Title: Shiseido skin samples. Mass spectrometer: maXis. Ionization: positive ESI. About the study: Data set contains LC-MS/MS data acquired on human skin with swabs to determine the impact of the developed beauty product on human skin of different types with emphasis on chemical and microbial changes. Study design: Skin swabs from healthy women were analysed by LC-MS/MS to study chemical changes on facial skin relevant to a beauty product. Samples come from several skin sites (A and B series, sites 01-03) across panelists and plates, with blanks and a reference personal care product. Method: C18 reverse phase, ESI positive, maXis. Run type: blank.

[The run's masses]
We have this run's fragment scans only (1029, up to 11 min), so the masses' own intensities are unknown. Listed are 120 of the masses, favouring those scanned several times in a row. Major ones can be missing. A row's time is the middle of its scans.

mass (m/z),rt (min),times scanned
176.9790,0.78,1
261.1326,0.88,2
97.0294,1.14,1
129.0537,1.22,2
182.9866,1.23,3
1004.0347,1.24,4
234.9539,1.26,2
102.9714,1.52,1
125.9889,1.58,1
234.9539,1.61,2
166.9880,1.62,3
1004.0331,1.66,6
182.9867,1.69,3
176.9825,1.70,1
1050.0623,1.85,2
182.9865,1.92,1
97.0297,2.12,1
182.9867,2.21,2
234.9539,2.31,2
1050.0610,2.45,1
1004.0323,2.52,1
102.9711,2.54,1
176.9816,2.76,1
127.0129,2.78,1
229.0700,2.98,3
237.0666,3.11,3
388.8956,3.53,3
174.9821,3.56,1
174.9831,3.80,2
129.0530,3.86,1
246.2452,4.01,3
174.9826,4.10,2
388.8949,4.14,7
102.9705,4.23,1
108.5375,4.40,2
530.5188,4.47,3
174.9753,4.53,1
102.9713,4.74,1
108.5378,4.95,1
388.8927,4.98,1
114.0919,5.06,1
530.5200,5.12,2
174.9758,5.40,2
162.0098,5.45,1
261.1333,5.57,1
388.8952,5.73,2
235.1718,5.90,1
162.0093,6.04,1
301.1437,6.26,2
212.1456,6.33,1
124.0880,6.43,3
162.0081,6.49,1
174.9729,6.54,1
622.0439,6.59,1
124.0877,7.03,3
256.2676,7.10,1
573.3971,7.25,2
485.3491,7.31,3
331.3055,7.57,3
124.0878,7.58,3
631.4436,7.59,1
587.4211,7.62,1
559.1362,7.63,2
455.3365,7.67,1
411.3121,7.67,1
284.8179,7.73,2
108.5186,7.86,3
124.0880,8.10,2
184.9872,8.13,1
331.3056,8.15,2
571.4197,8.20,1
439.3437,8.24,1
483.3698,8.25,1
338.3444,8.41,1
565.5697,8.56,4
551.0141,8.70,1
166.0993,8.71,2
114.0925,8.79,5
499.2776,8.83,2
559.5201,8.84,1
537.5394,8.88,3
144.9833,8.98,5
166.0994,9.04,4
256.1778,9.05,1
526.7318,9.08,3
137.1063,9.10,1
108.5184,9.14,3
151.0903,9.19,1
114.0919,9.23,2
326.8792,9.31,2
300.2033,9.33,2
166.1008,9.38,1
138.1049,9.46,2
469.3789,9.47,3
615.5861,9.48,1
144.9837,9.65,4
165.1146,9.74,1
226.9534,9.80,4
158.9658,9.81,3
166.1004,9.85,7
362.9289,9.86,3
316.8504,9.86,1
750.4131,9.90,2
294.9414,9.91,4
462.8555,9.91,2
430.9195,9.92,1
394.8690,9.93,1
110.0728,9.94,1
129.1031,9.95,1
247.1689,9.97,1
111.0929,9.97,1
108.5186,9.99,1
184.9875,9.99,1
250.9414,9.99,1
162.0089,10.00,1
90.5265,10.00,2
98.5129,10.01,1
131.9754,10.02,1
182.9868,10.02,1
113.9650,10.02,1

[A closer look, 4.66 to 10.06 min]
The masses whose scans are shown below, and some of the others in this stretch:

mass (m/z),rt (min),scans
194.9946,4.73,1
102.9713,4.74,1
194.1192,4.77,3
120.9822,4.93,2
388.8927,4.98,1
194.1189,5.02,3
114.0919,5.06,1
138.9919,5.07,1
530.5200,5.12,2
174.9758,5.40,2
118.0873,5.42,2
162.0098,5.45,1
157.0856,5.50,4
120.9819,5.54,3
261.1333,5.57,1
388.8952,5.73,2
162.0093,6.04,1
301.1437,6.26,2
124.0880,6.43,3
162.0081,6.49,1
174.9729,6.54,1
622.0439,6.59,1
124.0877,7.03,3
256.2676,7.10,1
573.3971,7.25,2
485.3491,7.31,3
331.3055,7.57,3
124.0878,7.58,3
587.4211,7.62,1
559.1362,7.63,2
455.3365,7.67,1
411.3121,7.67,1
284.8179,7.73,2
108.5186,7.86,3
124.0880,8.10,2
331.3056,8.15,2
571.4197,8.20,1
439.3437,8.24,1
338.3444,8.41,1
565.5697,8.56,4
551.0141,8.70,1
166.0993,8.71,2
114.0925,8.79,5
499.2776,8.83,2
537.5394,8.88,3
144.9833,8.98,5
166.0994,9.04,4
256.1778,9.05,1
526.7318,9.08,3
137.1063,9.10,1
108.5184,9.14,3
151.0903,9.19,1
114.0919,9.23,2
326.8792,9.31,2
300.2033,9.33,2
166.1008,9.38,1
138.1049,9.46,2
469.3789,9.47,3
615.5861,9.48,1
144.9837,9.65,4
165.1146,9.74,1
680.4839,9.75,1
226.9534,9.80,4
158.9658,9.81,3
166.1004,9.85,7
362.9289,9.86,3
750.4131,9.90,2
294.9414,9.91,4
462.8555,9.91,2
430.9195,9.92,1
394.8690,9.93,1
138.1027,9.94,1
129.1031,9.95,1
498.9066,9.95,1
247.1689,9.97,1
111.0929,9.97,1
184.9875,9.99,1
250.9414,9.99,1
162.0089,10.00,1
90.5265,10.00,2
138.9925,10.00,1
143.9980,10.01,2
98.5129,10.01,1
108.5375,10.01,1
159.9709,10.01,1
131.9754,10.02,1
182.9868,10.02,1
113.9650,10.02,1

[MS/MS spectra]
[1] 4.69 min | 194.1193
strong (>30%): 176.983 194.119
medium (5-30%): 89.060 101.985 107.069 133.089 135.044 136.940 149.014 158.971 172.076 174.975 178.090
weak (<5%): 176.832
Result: Tentative composition C11H16NO2+. This scan alone may not settle the call. Some main peaks are unassigned, so the spectrum may be mixed.

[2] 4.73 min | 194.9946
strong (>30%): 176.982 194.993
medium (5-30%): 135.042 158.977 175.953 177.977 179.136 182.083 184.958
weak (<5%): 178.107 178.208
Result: Likely inorganic or metal-containing ion. This scan alone may not settle the call.

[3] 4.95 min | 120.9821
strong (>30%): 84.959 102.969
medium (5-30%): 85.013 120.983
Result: Likely inorganic or metal-containing ion. This scan alone may not settle the call.

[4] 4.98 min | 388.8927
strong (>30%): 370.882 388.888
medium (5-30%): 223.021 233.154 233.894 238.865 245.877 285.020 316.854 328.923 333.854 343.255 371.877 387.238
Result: Mass differences fit H2O to 370.882. No confident formula. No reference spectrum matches.

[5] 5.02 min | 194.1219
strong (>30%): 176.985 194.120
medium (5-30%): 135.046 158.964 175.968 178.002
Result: Likely inorganic or metal-containing ion. This scan alone may not settle the call.

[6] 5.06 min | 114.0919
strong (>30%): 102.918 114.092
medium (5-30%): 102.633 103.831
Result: Tentative composition C6H12NO+. Another ion of the same compound would help confirm this.

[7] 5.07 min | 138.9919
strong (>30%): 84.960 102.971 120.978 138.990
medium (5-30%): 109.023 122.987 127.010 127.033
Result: Probably not a sample metabolite as such: calcium adduct ion, CaCH7O5+.

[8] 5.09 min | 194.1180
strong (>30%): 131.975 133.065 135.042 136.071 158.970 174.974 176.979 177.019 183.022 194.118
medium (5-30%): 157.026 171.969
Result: Tentative composition C11H16NO2+. Some main peaks are unassigned, so the spectrum may be mixed.

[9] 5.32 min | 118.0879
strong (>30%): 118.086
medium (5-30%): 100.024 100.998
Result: Tentative composition C5H12NO2+.

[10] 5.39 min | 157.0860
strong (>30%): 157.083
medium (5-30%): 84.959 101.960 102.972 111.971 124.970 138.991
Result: Likely inorganic or metal-containing ion. This scan alone may not settle the call.

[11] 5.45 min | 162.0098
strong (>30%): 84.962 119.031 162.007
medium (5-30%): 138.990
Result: Likely inorganic or metal-containing ion. This scan alone may not settle the call.

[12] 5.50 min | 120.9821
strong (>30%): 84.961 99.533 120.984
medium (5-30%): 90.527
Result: Likely inorganic or metal-containing ion. This scan alone may not settle the call.

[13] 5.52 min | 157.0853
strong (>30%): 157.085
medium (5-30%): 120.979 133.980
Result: Likely inorganic or metal-containing ion. This scan alone may not settle the call.

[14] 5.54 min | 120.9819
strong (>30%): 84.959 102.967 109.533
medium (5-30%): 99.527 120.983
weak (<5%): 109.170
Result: Likely inorganic or metal-containing ion. This scan alone may not settle the call.

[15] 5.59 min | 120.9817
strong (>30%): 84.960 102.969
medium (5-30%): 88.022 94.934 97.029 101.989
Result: Probably not a sample metabolite as such: calcium adduct ion, CaCH5O4+. This scan alone may not settle the call.

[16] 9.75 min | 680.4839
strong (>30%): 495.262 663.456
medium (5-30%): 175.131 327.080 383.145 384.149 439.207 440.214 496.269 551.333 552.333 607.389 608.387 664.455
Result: Tentative composition C42H67NO4P+.
Assigned peaks: m/z 383.145 C22H24O4P+; m/z 439.207 C26H32O4P+; m/z 495.262 C30H40O4P+ (loss of C12H27N); m/z 551.333 C34H48O4P+ (loss of C8H19N); m/z 607.389 C38H56O4P+ (loss of C4H11N); m/z 608.387 C37H55NO4P+ (loss of C5H12); m/z 663.456 C42H64O4P+ (loss of NH3); m/z 664.455 C41H63NO4P+ (loss of CH4)

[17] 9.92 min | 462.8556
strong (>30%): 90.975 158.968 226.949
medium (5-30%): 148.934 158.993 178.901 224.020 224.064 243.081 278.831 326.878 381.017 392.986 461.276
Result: Likely inorganic or metal-containing ion.

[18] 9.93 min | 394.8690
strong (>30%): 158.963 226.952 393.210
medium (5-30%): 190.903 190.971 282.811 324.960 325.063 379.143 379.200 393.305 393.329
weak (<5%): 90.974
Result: Likely inorganic or metal-containing ion.

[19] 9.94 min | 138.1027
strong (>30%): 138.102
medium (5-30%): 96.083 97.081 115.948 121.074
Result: Likely formula C7H11N3 ([M+H]+, ion C7H12N3+).

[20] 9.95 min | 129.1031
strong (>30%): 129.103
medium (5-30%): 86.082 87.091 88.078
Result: Composition C6H13N2O+; not identified further. This scan alone may not settle the call.

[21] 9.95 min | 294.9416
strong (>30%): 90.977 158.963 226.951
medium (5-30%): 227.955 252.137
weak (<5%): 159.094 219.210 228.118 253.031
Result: Likely salt cluster ion.

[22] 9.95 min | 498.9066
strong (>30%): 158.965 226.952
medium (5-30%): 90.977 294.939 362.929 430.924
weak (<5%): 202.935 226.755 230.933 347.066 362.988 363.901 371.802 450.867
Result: Likely inorganic or metal-containing ion.

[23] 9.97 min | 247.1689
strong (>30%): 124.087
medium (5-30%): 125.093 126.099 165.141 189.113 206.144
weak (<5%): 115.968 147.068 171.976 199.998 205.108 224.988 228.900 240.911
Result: Tentative composition C12H19N6+. This scan alone may not settle the call.
Assigned peaks: m/z 124.087 C6H10N3+ (loss of C6H9N3); m/z 147.068 C7H7N4+ (loss of C5H12N2); m/z 189.113 C10H13N4+ (loss of C2H6N2)

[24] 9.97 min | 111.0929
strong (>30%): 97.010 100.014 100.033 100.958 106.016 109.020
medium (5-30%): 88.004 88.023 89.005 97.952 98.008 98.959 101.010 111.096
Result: Tentative composition C6H11N2+. This scan alone may not settle the call. Some main peaks are unassigned, so the spectrum may be mixed.

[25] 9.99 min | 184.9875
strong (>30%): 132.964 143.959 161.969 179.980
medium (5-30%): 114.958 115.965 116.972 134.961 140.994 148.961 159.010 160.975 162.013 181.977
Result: Likely inorganic or metal-containing ion.

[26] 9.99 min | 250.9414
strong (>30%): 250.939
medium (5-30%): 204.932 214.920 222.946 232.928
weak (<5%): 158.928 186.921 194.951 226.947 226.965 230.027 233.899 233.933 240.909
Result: Tentative composition C4H5NaO7PS+. This scan alone may not settle the call.
Assigned peaks: m/z 158.928 C2HNaO3PS+ (loss of C2H4O4); m/z 186.921 C3HNaO4PS+ (loss of CH2O2 + H2O); m/z 204.932 C3H3NaO5PS+ (loss of CH2O2); m/z 222.946 C3H5NaO6PS+ (loss of CO); m/z 232.928 C4H3NaO6PS+ (loss of H2O); m/z 250.939 C4H5NaO7PS+ precursor

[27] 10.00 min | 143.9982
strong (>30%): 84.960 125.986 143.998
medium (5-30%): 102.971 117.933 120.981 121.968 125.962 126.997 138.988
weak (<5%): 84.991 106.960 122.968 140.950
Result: Likely inorganic or metal-containing ion.

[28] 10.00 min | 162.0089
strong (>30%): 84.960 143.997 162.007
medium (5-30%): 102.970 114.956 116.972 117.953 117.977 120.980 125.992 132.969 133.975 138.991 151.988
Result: Likely inorganic or metal-containing ion. This scan alone may not settle the call.

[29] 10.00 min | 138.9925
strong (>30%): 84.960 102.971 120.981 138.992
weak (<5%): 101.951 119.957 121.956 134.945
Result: Probably not a sample metabolite as such: calcium adduct ion, CaCH7O5+.

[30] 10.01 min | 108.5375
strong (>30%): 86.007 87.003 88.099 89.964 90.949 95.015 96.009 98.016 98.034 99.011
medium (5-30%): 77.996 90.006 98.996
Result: Likely inorganic or metal-containing ion. This scan alone may not settle the call.

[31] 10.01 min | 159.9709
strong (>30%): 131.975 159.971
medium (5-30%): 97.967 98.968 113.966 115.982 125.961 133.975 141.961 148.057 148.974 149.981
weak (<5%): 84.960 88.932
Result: Likely inorganic or metal-containing ion. This scan alone may not settle the call.

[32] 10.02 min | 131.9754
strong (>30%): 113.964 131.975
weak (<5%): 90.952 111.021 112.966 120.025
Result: Likely inorganic or metal-containing ion. This scan alone may not settle the call.

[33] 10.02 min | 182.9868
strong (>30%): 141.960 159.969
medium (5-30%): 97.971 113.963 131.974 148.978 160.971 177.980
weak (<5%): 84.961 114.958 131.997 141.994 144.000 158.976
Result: Likely inorganic or metal-containing ion.

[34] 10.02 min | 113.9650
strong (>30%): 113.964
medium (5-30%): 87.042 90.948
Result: Likely inorganic or metal-containing ion. This scan alone may not settle the call.

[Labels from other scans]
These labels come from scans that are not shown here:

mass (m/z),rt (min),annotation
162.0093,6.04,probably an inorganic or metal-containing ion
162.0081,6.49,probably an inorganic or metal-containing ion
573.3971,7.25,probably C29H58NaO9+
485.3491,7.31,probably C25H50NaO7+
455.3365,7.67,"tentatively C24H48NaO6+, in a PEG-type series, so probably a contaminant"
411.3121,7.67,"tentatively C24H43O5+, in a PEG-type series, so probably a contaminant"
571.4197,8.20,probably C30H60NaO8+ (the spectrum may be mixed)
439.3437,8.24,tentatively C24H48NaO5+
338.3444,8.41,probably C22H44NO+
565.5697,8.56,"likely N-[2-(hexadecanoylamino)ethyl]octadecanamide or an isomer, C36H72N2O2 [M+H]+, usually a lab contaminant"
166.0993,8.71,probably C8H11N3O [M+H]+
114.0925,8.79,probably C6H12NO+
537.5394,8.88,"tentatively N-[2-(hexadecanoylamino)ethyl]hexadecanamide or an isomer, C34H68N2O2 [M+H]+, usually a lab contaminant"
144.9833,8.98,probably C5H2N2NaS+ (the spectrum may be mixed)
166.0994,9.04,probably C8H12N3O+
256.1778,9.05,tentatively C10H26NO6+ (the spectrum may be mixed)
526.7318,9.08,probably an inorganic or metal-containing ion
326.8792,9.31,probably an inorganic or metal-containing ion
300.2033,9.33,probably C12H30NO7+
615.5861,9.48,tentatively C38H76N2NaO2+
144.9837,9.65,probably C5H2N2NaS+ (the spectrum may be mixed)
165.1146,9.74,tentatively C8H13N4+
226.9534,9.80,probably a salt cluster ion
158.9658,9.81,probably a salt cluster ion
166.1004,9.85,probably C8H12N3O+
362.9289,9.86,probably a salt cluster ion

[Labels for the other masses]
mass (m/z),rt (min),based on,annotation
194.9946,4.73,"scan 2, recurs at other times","probably an inorganic or metal-containing ion (perhaps background, or a peak's tail)"
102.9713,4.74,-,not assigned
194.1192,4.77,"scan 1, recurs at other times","tentatively C11H16NO2+ (the spectrum may be mixed) (perhaps background, or a peak's tail)"
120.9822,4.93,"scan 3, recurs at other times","probably an inorganic or metal-containing ion (perhaps background, or a peak's tail)"
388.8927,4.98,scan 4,not assigned
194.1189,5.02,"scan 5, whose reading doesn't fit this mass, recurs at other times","not assigned (perhaps background, or a peak's tail)"
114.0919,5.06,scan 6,tentatively C6H12NO+
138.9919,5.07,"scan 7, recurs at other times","probably a calcium adduct ion (perhaps background, or a peak's tail)"
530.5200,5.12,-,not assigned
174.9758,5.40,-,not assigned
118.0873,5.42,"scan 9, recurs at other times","tentatively C5H12NO2+ (perhaps background, or a peak's tail)"
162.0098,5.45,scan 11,probably an inorganic or metal-containing ion
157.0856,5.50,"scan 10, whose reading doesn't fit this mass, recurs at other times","not assigned (perhaps background, or a peak's tail)"
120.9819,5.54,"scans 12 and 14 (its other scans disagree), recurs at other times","probably an inorganic or metal-containing ion (perhaps background, or a peak's tail)"
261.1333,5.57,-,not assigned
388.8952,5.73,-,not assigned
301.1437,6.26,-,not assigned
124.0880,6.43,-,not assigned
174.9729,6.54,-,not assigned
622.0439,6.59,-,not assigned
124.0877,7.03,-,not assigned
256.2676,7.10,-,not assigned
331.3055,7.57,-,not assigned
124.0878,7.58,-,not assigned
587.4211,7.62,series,"likely a PEG-type polymer or detergent, one of a series with steps of C2H4O"
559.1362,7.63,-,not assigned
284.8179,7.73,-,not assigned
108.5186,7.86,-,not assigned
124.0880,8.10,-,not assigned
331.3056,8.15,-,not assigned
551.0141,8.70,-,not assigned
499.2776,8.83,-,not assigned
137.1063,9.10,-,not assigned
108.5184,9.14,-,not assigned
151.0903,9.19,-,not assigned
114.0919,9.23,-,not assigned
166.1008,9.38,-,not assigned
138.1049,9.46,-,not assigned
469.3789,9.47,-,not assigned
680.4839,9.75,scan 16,tentatively C42H67NO4P+
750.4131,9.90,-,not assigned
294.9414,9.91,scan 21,probably a salt cluster ion
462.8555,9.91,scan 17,probably an inorganic or metal-containing ion
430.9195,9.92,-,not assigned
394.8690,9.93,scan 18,probably an inorganic or metal-containing ion
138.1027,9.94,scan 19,probably C7H11N3 [M+H]+
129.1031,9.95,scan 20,probably C6H13N2O+
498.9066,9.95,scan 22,probably an inorganic or metal-containing ion
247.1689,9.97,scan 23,tentatively C12H19N6+
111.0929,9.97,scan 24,tentatively C6H11N2+ (the spectrum may be mixed)
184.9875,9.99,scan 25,probably an inorganic or metal-containing ion
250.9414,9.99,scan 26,tentatively C4H5NaO7PS+
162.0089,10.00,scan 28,probably an inorganic or metal-containing ion
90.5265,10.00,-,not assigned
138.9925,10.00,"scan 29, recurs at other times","probably a calcium adduct ion (perhaps background, or a peak's tail)"
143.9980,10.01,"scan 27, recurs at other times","probably an inorganic or metal-containing ion (perhaps background, or a peak's tail)"
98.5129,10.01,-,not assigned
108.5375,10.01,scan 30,probably an inorganic or metal-containing ion
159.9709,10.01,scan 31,probably an inorganic or metal-containing ion
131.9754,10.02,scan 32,probably an inorganic or metal-containing ion
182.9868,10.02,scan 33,probably an inorganic or metal-containing ion
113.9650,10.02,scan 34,probably an inorganic or metal-containing ion